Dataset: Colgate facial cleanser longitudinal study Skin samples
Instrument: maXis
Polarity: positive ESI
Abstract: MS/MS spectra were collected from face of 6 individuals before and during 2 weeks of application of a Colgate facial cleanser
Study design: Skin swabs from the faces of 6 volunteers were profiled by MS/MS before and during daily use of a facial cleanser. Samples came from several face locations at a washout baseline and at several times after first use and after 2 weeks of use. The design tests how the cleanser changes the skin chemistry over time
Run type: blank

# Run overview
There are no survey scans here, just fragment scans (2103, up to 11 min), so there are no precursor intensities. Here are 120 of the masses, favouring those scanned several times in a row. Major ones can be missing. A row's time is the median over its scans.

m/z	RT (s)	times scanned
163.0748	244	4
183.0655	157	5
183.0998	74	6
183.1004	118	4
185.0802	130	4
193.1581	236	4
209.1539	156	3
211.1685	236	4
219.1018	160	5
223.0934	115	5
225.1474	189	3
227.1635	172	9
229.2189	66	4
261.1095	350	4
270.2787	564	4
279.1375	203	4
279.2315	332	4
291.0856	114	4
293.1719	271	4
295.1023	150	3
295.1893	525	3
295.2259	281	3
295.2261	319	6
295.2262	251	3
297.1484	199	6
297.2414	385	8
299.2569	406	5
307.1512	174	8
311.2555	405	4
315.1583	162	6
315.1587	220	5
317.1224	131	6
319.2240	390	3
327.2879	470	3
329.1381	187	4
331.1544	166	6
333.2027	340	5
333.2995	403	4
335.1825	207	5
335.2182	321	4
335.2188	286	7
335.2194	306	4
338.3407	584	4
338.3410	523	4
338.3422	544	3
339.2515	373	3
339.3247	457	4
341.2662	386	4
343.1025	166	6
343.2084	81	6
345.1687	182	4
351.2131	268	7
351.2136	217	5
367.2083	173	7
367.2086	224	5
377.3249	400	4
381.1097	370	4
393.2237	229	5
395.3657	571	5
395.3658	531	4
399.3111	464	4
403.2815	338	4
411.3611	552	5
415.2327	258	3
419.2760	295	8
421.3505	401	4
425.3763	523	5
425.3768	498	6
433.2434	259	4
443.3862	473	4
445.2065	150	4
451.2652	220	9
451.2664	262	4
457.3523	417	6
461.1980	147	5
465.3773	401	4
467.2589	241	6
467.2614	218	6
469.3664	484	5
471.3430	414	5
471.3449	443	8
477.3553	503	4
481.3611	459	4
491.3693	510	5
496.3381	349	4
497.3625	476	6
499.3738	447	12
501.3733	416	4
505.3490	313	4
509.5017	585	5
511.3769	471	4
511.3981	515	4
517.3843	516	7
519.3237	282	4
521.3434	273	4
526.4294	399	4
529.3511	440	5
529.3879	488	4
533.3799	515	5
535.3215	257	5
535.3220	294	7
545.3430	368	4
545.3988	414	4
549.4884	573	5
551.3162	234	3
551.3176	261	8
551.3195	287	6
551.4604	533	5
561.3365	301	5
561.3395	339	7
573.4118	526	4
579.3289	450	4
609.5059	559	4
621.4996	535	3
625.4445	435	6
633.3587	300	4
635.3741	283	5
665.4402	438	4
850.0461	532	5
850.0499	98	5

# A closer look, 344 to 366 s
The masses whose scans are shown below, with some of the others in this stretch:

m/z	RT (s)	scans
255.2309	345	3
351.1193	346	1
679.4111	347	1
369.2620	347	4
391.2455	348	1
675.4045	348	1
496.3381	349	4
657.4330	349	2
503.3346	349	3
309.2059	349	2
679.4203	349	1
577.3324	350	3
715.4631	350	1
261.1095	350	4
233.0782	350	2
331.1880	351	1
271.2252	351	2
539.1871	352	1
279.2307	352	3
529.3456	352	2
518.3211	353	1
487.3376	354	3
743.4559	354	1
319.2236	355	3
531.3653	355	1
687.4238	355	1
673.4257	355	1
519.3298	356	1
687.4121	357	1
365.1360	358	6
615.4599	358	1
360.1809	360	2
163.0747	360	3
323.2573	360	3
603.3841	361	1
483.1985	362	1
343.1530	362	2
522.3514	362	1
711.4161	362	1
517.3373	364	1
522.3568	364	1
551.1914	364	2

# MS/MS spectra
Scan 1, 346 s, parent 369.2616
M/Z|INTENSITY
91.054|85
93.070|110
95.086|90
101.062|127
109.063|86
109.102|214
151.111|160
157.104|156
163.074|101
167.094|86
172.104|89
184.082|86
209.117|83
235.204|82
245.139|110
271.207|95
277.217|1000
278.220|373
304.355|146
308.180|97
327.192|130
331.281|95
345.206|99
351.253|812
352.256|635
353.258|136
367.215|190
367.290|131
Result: C21H37O5+; most likely C21H36O5 as [M+H]+. No structure assigned.
Annotated peaks: 351.253 = C21H35O4+ (H2O lost) | 277.217 = C18H29O2+ (C3H8O3 lost) | 271.207 = C19H27O+ | 245.139 = C12H21O5+ (C9H16 lost) | 235.204 = C16H27O+ (C5H10O4 lost) | 209.117 = C12H17O3+ (C9H20O2 lost) | 163.074 = C10H11O2+ | 151.111 = C10H15O+ | 109.102 = C8H13+ | 95.086 = C7H11+ | 93.070 = C7H9+ | 91.054 = C7H7+

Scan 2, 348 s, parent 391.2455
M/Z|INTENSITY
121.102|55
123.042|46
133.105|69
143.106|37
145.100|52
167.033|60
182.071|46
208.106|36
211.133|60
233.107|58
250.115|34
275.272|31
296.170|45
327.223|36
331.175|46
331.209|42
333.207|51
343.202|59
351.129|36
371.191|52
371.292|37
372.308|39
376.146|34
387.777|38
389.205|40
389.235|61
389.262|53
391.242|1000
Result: Appears at about the same time as scan 1, and the two masses fit one molecule, C21H36O5, as [M+H]+ there and [M+Na]+ here. So this ion is probably C21H36NaO5+.

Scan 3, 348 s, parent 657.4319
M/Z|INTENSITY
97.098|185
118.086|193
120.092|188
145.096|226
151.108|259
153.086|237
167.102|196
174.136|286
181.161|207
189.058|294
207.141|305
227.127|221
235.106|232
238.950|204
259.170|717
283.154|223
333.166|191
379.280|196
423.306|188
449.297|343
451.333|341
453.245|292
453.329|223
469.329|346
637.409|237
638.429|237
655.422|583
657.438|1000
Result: Fragments with one fitting formula: 145.096 C6H13N2O2+, 118.086 C5H12NO2+.

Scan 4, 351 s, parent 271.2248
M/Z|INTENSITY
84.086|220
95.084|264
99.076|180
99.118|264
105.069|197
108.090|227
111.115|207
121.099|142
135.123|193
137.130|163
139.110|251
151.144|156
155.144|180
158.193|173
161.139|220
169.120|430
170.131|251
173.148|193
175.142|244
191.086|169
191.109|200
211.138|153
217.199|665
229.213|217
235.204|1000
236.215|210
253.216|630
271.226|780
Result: The ion is C16H31O3+. This scan alone may not settle the call.

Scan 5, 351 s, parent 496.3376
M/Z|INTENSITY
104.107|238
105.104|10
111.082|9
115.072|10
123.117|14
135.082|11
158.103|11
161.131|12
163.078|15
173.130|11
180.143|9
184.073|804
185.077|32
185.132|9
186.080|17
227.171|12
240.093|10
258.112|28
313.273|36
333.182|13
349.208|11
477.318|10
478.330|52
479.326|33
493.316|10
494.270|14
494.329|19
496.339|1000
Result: Level 3: LPC 16:0 | C24H50NO7P | [M+H]+.
Annotated peaks: 496.339 = C24H51NO7P+ (precursor) | 478.330 = C24H49NO6P+ (H2O lost) | 313.273 = C19H37O3+ (C5H14NO4P lost) | 184.073 = C5H15NO4P+ | 104.107 = C5H14NO+

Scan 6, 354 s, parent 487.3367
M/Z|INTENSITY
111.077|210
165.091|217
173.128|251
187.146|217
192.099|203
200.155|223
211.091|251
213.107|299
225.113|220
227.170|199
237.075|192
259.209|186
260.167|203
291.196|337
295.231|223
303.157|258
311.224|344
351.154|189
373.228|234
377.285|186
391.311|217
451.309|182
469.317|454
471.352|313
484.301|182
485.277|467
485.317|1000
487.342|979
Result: Best ion formula, uncertain: C30H47O5+. This scan alone may not settle the call. Much of the strong signal is not assigned to this ion.

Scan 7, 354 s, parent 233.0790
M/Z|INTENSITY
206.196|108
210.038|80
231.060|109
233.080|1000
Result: Best ion formula, uncertain: C11H14NaO4+. This scan alone may not settle the call.

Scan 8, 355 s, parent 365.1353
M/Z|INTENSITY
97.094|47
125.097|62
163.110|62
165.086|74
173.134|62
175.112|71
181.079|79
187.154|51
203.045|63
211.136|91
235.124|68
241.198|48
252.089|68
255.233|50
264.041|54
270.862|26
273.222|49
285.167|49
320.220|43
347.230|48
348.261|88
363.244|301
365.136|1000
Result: Best ion formula, uncertain: C20H22NaO5+. Another ion of the same compound would help confirm this.

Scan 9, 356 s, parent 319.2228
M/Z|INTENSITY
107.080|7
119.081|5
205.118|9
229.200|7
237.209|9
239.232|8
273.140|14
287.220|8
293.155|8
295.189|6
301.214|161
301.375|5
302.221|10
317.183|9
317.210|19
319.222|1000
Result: C18H32NaO3+; most likely C18H32O3 as [M+Na]+. No structure assigned. This scan alone may not settle the call.
Annotated peaks: 319.222 = C18H32NaO3+ (precursor) | 301.214 = C18H30NaO2+ (H2O lost) | 205.118 = C11H18NaO2+ (C7H14O lost)

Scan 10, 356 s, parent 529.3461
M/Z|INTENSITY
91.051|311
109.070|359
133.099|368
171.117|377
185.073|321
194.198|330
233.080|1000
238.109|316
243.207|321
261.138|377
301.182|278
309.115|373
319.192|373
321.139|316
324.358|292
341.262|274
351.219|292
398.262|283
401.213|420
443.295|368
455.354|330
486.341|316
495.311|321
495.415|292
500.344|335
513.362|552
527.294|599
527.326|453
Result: Losses from the precursor: HNCO to 486.341. Fragments with one fitting formula: 171.117 C13H15+.

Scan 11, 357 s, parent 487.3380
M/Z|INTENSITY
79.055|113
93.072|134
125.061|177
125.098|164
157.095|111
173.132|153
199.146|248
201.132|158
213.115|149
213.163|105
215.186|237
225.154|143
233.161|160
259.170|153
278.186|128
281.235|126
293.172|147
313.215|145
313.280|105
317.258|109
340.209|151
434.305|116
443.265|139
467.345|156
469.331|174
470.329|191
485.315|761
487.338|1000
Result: Best ion formula, uncertain: C30H47O5+. This scan alone may not settle the call. Much of the strong signal is not assigned to this ion.

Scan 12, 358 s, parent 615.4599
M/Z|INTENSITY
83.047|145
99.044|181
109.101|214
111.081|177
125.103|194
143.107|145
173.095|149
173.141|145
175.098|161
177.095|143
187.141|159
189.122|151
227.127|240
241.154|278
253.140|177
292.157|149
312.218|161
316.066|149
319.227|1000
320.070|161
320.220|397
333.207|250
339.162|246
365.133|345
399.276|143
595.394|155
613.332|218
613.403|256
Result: Elutes with scan 9, and together they fit one molecule, C18H32O3, as [M+Na]+ there and [2M+Na]+ here. Going by this scan only: Best ion formula, uncertain: C38H63O6+. Much of the strong signal is not assigned to this ion.

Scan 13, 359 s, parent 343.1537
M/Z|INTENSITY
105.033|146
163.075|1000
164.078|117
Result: Tentatively Di(propylene glycol) dibenzoate, CC(COCC(C)OC(=O)c1ccccc1)OC(=O)c1ccccc1 (C20H22O5, [M+H]+). Likely class: Benzene and substituted derivatives.
Candidates for C20H22O5 [M+H]+, with the chance of each: Di(propylene glycol) dibenzoate, CC(COCC(C)OC(=O)c1ccccc1)OC(=O)c1ccccc1 (0.61) | 2-(2-benzoyloxypropoxy)propyl benzoate, CC(COC(=O)c1ccccc1)OCC(C)OC(=O)c1ccccc1 (0.11) | 3-(3-benzoyloxypropoxy)propyl benzoate, O=C(OCCCOCCCOC(=O)c1ccccc1)c1ccccc1 (0.10) | 2-(1-benzoyloxypropan-2-yloxy)propyl benzoate, CC(COC(=O)c1ccccc1)OC(C)COC(=O)c1ccccc1 (0.09) | not listed (0.09)
Annotated peaks: 163.075 = C10H11O2+ (C10H12O3 lost) | 105.033 = C7H5O+

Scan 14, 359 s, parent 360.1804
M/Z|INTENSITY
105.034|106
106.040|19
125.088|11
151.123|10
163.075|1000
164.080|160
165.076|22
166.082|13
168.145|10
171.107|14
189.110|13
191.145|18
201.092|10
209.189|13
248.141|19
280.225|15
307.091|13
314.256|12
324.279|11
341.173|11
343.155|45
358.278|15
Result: Comes out with scan 13, and together they fit one molecule, C20H22O5, as [M+H]+ there and [M+NH4]+ here. Tentatively Di(propylene glycol) dibenzoate, CC(COCC(C)OC(=O)c1ccccc1)OC(=O)c1ccccc1 (C20H22O5, [M+NH4]+). Likely class: Benzene and substituted derivatives.
Candidates for C20H22O5 [M+NH4]+, with the chance of each: Di(propylene glycol) dibenzoate, CC(COCC(C)OC(=O)c1ccccc1)OC(=O)c1ccccc1 (0.61) | 2-(2-benzoyloxypropoxy)propyl benzoate, CC(COC(=O)c1ccccc1)OCC(C)OC(=O)c1ccccc1 (0.14) | 2-(1-benzoyloxypropan-2-yloxy)propyl benzoate, CC(COC(=O)c1ccccc1)OC(C)COC(=O)c1ccccc1 (0.06) | 3-(3-benzoyloxypropoxy)propyl benzoate, O=C(OCCCOCCCOC(=O)c1ccccc1)c1ccccc1 (0.04) | not listed (0.15)
Annotated peaks: 343.155 = C20H23O5+ (NH3 lost) | 163.075 = C10H11O2+ (C10H15NO3 lost) | 105.034 = C7H5O+

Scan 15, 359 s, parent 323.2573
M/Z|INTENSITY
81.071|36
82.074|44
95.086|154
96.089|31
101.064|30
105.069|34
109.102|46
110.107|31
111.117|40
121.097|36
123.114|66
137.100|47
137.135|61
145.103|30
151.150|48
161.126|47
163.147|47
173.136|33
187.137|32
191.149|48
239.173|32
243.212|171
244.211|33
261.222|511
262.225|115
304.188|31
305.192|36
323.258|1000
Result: The ion is C20H35O3+.
Annotated peaks: 323.258 = C20H35O3+ (precursor) | 261.222 = C18H29O+ (C2H6O2 lost) | 243.212 = C18H27+ | 163.147 = C12H19+ (C8H16O3 lost) | 111.117 = C8H15+ | 109.102 = C8H13+ | 105.069 = C8H9+ | 95.086 = C7H11+ | 81.071 = C6H9+

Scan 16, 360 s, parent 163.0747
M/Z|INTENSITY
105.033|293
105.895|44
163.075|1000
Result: The ion is C10H11O2+. This scan alone may not settle the call.
Candidates for C10H10O2 [M+H]+, with the chance of each: Allyl benzoate, C=CCOC(=O)c1ccccc1 (0.12) | Benzoylacetone, CC(=O)CC(=O)c1ccccc1 (0.09) | 1-hexa-1,3,5-triynoxybutan-2-ol, C#CC#CC#COCC(O)CC (0.08) | 1-(7-methoxycyclohepta-1,3,4,6-tetraen-1-yl)ethanone, COC1=CC=C=CC=C1C(C)=O (0.06) | 3-methyl-2,4-benzodioxepine, CC1OC=c2ccccc2=CO1 (0.04) | not listed (0.61)
Annotated peaks: 163.075 = C10H11O2+ (precursor) | 105.033 = C7H5O+ (C3H6O lost)

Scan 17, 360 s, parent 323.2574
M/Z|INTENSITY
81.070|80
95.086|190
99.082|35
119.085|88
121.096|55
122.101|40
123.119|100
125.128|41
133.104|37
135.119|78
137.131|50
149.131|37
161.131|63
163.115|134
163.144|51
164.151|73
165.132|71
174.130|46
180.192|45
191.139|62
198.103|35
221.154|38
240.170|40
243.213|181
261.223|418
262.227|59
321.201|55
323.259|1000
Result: The ion is C20H35O3+.

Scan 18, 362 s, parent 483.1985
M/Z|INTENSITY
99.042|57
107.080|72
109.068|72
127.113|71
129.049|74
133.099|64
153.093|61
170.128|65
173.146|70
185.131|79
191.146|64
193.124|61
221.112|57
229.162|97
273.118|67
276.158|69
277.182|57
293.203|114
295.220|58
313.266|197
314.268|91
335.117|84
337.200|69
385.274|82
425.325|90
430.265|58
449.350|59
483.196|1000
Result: Fragments with one fitting formula: 107.080 C3H11N2O2+.

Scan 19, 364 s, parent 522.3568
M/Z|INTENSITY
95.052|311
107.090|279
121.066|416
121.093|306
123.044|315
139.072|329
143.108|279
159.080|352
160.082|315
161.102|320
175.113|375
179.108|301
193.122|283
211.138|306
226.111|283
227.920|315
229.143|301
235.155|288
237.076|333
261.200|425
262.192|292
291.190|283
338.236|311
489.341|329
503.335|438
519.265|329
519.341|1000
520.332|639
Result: The ion is C26H53NO7P+. This scan alone may not settle the call.

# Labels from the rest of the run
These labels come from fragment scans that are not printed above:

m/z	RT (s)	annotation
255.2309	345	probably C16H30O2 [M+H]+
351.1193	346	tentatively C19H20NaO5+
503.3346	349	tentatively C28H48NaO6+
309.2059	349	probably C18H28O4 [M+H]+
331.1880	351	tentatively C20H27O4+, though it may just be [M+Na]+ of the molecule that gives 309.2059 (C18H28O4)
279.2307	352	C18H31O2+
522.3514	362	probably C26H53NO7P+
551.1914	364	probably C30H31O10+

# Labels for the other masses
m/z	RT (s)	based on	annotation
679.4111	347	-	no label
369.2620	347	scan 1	probably C21H36O5 [M+H]+
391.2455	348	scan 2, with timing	probably [M+Na]+ of the molecule that gives 369.2620 (C21H36O5)
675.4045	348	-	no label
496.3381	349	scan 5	LPC 16:0, C24H50NO7P [M+H]+
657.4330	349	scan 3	no label
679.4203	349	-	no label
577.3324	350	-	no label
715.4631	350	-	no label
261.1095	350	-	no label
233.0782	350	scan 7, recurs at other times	tentatively C11H14NaO4+ (perhaps background, or a peak's tail)
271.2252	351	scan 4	probably C16H31O3+
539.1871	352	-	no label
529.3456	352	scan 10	no label
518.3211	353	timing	probably [M+Na]+ of the molecule that gives 496.3381 (LPC 16:0)
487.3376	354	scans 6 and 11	tentatively C30H47O5+ (the spectrum may be mixed)
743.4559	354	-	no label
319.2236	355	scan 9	probably C18H32O3 [M+Na]+
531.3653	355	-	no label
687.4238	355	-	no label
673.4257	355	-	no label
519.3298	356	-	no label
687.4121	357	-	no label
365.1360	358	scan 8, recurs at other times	tentatively C20H22NaO5+ (perhaps background, or a peak's tail)
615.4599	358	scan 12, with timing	tentatively C38H63O6+ (the spectrum may be mixed), though it may just be [2M+Na]+ of the molecule that gives 319.2236 (C18H32O3)
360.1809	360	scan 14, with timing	probably [M+NH4]+ of the molecule that gives 343.1530 (tentatively Di(propylene glycol) dibenzoate), usually a lab contaminant
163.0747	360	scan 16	probably C10H11O2+
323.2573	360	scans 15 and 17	C20H35O3+
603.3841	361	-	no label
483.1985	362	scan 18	no label
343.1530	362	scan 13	tentatively Di(propylene glycol) dibenzoate, C20H22O5 [M+H]+, usually a lab contaminant
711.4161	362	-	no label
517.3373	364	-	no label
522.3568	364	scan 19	probably C26H53NO7P+

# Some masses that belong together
- At 347 s, 2 masses probably come from one molecule, C21H36O5: 369.2620 [M+H]+ and 391.2455 [M+Na]+.
- At 349 s, 2 masses probably come from one molecule, LPC 16:0 (C24H50NO7P): 496.3381 [M+H]+ and 518.3211 [M+Na]+.
- At 362 s, 2 masses probably come from one molecule, tentatively Di(propylene glycol) dibenzoate (C20H22O5), usually a lab contaminant: 343.1530 [M+H]+ and 360.1809 [M+NH4]+.